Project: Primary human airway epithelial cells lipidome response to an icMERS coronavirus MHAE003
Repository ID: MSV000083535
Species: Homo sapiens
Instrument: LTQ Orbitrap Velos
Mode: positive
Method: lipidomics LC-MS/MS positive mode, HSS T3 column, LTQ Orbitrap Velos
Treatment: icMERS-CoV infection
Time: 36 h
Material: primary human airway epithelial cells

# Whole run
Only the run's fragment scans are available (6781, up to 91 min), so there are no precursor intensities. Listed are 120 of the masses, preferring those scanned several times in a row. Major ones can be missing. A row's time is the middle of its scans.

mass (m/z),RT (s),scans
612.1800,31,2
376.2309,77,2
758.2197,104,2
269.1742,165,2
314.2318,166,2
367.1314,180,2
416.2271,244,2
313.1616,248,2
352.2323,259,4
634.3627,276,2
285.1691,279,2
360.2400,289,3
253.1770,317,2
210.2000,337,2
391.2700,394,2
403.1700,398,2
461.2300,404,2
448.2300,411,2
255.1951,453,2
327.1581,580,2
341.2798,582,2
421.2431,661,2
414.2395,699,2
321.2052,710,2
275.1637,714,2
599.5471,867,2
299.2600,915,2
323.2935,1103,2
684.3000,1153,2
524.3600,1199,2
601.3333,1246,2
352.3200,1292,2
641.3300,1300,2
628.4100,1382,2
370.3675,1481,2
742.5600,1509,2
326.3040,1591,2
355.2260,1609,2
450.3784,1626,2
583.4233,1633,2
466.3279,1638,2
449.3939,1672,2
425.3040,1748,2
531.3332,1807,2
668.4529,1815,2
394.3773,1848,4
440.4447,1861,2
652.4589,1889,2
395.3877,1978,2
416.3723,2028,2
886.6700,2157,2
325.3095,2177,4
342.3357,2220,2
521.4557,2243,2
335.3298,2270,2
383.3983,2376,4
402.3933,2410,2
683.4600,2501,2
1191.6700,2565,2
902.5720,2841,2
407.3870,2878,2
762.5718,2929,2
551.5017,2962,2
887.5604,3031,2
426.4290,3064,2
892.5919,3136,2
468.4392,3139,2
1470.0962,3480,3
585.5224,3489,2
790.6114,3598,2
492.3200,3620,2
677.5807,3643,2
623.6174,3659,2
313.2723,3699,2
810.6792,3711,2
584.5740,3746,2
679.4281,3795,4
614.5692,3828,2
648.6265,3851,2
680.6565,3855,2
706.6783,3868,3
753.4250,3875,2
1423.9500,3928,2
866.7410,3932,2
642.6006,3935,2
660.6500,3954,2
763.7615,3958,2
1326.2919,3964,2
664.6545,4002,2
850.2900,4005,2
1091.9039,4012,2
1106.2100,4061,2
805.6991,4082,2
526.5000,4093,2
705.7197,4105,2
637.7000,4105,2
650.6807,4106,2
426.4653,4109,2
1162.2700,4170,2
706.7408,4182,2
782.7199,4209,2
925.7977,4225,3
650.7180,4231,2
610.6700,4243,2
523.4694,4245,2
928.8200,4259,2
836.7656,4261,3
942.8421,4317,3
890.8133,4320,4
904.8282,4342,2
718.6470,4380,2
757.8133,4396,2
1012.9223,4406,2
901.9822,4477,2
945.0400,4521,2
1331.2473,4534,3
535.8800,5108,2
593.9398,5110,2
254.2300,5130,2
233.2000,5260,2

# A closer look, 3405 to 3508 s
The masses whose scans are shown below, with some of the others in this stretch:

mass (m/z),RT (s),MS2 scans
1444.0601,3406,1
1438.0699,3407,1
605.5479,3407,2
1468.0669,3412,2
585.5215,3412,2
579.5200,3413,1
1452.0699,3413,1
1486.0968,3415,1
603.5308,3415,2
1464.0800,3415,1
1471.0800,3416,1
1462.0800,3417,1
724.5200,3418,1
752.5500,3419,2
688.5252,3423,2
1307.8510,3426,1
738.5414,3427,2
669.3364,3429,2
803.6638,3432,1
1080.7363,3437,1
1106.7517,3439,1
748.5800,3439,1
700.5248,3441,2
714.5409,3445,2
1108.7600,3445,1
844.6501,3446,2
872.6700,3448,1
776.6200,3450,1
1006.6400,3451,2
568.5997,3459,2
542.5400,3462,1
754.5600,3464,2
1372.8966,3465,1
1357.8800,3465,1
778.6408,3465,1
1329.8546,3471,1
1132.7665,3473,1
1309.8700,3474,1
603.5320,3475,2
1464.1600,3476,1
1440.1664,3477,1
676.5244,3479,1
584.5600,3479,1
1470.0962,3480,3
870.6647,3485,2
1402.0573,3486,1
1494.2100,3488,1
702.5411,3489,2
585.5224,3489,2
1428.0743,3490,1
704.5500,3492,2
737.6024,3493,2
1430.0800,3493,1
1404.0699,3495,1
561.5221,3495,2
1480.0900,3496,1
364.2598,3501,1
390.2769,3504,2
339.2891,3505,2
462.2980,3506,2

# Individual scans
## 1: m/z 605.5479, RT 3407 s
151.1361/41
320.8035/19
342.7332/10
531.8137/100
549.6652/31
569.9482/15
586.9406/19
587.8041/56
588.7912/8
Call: Composition C39H73O4+; not identified further. This scan alone may not settle the call.

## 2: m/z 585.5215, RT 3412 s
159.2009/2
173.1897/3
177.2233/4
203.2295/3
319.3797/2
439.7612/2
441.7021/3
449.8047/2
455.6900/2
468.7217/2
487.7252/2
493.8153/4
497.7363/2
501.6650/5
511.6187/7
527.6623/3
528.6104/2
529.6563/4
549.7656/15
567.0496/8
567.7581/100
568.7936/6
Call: Best ion formula, uncertain: C39H69O3+. This ion alone may not settle the call. Some main peaks are unassigned, so the spectrum may be mixed.

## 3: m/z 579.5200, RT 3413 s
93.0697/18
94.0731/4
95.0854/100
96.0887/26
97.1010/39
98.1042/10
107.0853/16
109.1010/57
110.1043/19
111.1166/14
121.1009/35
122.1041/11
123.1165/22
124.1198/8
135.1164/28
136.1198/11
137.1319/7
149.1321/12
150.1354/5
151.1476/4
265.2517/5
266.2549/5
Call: Low-mass fragments fit 149.1321 C11H17+, 137.1319 C10H17+, 135.1164 C10H15+, 123.1165 C9H15+, 121.1009 C9H13+, 111.1166 C8H15+, 109.1010 C8H13+, 107.0853 C8H11+, 97.1010 C7H13+, 95.0854 C7H11+, 93.0697 C7H9+. No formula scored well. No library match.

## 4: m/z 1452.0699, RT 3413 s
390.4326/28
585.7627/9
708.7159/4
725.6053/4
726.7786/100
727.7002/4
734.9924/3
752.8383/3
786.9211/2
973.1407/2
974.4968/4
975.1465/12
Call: Best ion formula, uncertain: C82H153N2O14P2+. This ion alone may not settle the call. Some main peaks are unassigned, so the spectrum may be mixed.

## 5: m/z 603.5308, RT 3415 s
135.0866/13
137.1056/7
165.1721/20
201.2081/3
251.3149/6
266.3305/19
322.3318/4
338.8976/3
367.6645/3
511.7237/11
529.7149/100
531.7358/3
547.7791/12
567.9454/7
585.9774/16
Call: Composition C39H71O4+; not identified further. This scan alone may not settle the call.

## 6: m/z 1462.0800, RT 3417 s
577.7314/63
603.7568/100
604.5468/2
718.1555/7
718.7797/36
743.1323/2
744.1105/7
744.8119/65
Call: Best ion formula, uncertain: C78H156N2NaO16P2+. This ion alone may not settle the call. Some main peaks are unassigned, so the spectrum may be mixed.

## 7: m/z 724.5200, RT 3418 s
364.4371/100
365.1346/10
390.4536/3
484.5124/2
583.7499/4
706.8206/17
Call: Best ion formula, uncertain: C41H75NO7P+. This scan alone may not settle the call. Some main peaks are unassigned, so the spectrum may be mixed.

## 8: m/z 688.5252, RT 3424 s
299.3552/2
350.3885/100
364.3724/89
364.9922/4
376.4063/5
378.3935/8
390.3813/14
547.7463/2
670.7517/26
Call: Composition C38H75NO7P+; not identified further. This scan alone may not settle the call.

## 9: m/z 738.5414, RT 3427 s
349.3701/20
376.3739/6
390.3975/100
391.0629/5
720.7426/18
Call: Composition C42H77NO7P+; not identified further. This scan alone may not settle the call. Some main peaks are unassigned, so the spectrum may be mixed.

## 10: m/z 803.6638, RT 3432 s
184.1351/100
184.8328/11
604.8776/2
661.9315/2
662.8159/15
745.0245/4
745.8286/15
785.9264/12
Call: Best ion formula, uncertain: C45H92N2O7P+. This scan alone may not settle the call. Some main peaks are unassigned, so the spectrum may be mixed.

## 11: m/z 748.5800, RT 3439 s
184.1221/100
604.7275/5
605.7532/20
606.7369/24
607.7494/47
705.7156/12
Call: Best ion formula, uncertain: C41H83NO8P+. This scan alone may not settle the call. Some main peaks are unassigned, so the spectrum may be mixed.

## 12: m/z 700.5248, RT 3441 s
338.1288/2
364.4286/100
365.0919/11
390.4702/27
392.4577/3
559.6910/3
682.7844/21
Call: Best ion formula, uncertain: C39H75NO7P+. Some main peaks are unassigned, so the spectrum may be mixed.

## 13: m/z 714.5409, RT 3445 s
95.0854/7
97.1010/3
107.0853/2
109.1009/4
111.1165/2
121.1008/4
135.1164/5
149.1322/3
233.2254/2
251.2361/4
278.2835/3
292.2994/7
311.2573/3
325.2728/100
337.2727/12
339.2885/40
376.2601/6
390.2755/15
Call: Ion C40H77NO7P+, likely [M+H]+ of C40H76NO7P; structure open. (p = 0.99). Likely class: Glycerophospholipids.
Peak formulas, by exact mass:
  m/z 95.0854 C7H11+
  m/z 121.1008 C9H13+
  m/z 135.1164 C10H15+
  m/z 292.2994 C20H38N+
  m/z 325.2728 C20H37O3+
  m/z 337.2727 C21H37O3+
  m/z 339.2885 C21H39O3+
  m/z 390.2755 C20H41NO4P+

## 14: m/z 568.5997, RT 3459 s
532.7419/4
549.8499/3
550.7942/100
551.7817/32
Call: Composition C37H78NO2+; not identified further. This scan alone may not settle the call.

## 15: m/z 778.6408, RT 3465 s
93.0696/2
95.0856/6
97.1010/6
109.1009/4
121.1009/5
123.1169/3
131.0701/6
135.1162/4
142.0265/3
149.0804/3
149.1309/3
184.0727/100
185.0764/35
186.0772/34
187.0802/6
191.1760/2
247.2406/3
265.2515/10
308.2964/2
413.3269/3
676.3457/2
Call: Low-mass fragments fit 97.1010 C7H13+, 95.0856 C7H11+. No formula scored well. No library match.

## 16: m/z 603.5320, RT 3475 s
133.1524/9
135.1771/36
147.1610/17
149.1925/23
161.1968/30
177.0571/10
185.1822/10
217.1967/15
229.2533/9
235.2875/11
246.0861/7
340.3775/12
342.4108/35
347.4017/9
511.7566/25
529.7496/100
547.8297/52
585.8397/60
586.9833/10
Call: Best ion formula, uncertain: C39H71O4+.

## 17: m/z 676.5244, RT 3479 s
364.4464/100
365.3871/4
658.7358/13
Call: Best ion formula, uncertain: C37H75NO7P+. This scan alone may not settle the call. Some main peaks are unassigned, so the spectrum may be mixed.

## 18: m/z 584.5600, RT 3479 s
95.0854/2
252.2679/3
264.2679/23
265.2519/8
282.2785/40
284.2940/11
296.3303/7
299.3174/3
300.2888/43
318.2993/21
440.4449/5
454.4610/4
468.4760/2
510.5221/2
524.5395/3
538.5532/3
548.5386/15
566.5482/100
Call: C36H73NO4, seen as [M+H]+: Cer 36:0;O3. Class: ceramide.
Peak formulas, by exact mass:
  m/z 95.0854 C7H11+
  m/z 252.2679 C17H34N+
  m/z 264.2679 C18H34N+
  m/z 265.2519 C18H33O+
  m/z 282.2785 C18H36NO+
  m/z 284.2940 C18H38NO+
  m/z 300.2888 C18H38NO2+
  m/z 318.2993 C18H40NO3+
  m/z 548.5386 C36H70NO2+ loss of 2 H2O
  m/z 566.5482 C36H72NO3+ loss of H2O

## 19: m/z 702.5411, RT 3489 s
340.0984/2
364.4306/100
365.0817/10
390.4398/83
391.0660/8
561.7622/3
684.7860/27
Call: Best ion formula, uncertain: C39H77NO7P+. Some main peaks are unassigned, so the spectrum may be mixed.

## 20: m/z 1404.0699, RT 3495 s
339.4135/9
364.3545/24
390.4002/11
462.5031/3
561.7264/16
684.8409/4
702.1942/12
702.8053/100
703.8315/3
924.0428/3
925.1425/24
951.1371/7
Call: Best ion formula, uncertain: C78H153N2O14P2+. This ion alone may not settle the call. Some main peaks are unassigned, so the spectrum may be mixed.

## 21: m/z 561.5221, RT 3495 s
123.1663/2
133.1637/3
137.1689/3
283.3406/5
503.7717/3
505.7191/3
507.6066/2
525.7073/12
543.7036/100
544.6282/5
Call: Best ion formula, uncertain: C37H69O3+. This scan alone may not settle the call. Some main peaks are unassigned, so the spectrum may be mixed.

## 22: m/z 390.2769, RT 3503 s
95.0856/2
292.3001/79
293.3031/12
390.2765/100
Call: Ion C20H41NO4P+, likely [M+H]+ of C20H40NO4P; structure open. (p = 0.71).
Ranked candidates for C20H40NO4P [M+H]+:
  16% CCCCCC=CCC=CCCCCCCCCNCCOP(=O)(O)O (in silico)
  84% other
Peak formulas, by exact mass:
  m/z 292.3001 C20H38N+ loss of H3PO4
  m/z 390.2765 precursor

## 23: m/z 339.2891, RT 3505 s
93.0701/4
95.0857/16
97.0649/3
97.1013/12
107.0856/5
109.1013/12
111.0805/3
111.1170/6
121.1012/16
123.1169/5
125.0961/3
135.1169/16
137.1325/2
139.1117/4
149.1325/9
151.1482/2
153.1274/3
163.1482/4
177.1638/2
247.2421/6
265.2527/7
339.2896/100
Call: Ion C21H39O3+, likely [M+H-H2O]+ of C21H40O4; structure open. (p = 0.84).
Peak formulas, by exact mass:
  m/z 93.0701 C7H9+
  m/z 95.0857 C7H11+
  m/z 97.0649 C6H9O+
  m/z 97.1013 C7H13+
  m/z 107.0856 C8H11+
  m/z 109.1013 C8H13+
  m/z 111.0805 C7H11O+
  m/z 111.1170 C8H15+
  m/z 121.1012 C9H13+
  m/z 123.1169 C9H15+
  m/z 125.0961 C8H13O+
  m/z 135.1169 C10H15+
  m/z 137.1325 C10H17+
  m/z 139.1117 C9H15O+
  m/z 149.1325 C11H17+ loss of C10H22O3
  m/z 151.1482 C11H19+ loss of C10H20O3
  m/z 153.1274 C10H17O+ loss of C11H22O2
  m/z 163.1482 C12H19+ loss of C9H20O3
  m/z 177.1638 C13H21+ loss of C8H18O3
  m/z 247.2421 C18H31+ loss of C3H8O3
  m/z 265.2527 C18H33O+ loss of C3H6O2
  m/z 339.2896 precursor

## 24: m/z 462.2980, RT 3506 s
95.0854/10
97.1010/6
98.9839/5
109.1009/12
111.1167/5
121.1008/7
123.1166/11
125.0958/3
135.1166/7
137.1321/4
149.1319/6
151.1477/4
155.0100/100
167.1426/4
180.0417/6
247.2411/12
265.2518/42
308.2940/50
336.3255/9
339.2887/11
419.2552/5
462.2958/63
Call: Tentative formulas, best first: C23H45NO6P+ 0.68. The first would be C23H44NO6P as [M+H]+. Under C23H45NO6P+: assigned ions: 419.2552 C21H40O6P+, 339.2887 C21H39O3+, 336.3255 C22H42NO+, 308.2940 C20H38NO+, 265.2518 C18H33O+, 247.2411 C18H31+, 180.0417 C5H11NO4P+, 155.0100 C3H8O5P+, 151.1477 C11H19+, 149.1319 C11H17+, 137.1321 C10H17+, 135.1166 C10H15+, 123.1166 C9H15+, 121.1008 C9H13+, 111.1167 C8H15+, 109.1009 C8H13+, 98.9839 H4O4P+, 97.1010 C7H13+, 95.0854 C7H11+. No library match.

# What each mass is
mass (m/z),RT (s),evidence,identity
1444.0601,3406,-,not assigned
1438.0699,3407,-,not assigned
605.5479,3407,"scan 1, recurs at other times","probably C39H73O4+ (perhaps background, or a peak's tail)"
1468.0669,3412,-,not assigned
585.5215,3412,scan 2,tentatively C39H69O3+ (the spectrum may be mixed)
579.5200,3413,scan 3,not assigned
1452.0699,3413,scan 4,tentatively C82H153N2O14P2+ (the spectrum may be mixed)
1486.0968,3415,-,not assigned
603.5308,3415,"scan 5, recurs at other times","probably C39H71O4+ (perhaps background, or a peak's tail)"
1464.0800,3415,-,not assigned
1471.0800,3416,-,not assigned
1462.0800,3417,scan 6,tentatively C78H156N2NaO16P2+ (the spectrum may be mixed)
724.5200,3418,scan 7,tentatively C41H75NO7P+ (the spectrum may be mixed)
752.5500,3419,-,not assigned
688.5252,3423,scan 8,probably C38H75NO7P+
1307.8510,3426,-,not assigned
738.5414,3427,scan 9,probably C42H77NO7P+ (the spectrum may be mixed)
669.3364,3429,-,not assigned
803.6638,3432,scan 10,tentatively C45H92N2O7P+ (the spectrum may be mixed)
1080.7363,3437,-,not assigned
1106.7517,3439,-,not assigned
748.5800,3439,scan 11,tentatively C41H83NO8P+ (the spectrum may be mixed)
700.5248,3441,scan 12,tentatively C39H75NO7P+ (the spectrum may be mixed)
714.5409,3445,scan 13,probably C40H76NO7P [M+H]+
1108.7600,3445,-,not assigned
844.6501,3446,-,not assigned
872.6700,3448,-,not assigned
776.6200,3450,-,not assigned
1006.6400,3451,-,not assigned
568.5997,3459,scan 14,probably C37H78NO2+
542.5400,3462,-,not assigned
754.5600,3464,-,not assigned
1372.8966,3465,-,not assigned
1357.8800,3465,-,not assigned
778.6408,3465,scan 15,not assigned
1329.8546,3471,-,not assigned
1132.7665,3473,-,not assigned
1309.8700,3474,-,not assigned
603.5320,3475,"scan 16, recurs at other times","tentatively C39H71O4+ (perhaps background, or a peak's tail)"
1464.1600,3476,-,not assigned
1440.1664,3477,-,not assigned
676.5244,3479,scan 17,tentatively C37H75NO7P+ (the spectrum may be mixed)
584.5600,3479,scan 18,"putatively Cer 36:0;O3, C36H73NO4 [M+H]+"
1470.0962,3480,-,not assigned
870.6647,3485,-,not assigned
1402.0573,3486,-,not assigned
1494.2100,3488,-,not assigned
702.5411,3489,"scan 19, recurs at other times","tentatively C39H77NO7P+ (the spectrum may be mixed) (perhaps background, or a peak's tail)"
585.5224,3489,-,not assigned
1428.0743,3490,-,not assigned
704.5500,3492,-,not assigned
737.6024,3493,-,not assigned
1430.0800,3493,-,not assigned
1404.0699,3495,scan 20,tentatively C78H153N2O14P2+ (the spectrum may be mixed)
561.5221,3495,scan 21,tentatively C37H69O3+ (the spectrum may be mixed)
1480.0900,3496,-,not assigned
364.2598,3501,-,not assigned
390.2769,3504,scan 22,probably C20H40NO4P [M+H]+
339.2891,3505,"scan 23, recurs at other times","probably C21H40O4 [M+H-H2O]+ (perhaps background, or a peak's tail)"
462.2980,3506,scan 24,not assigned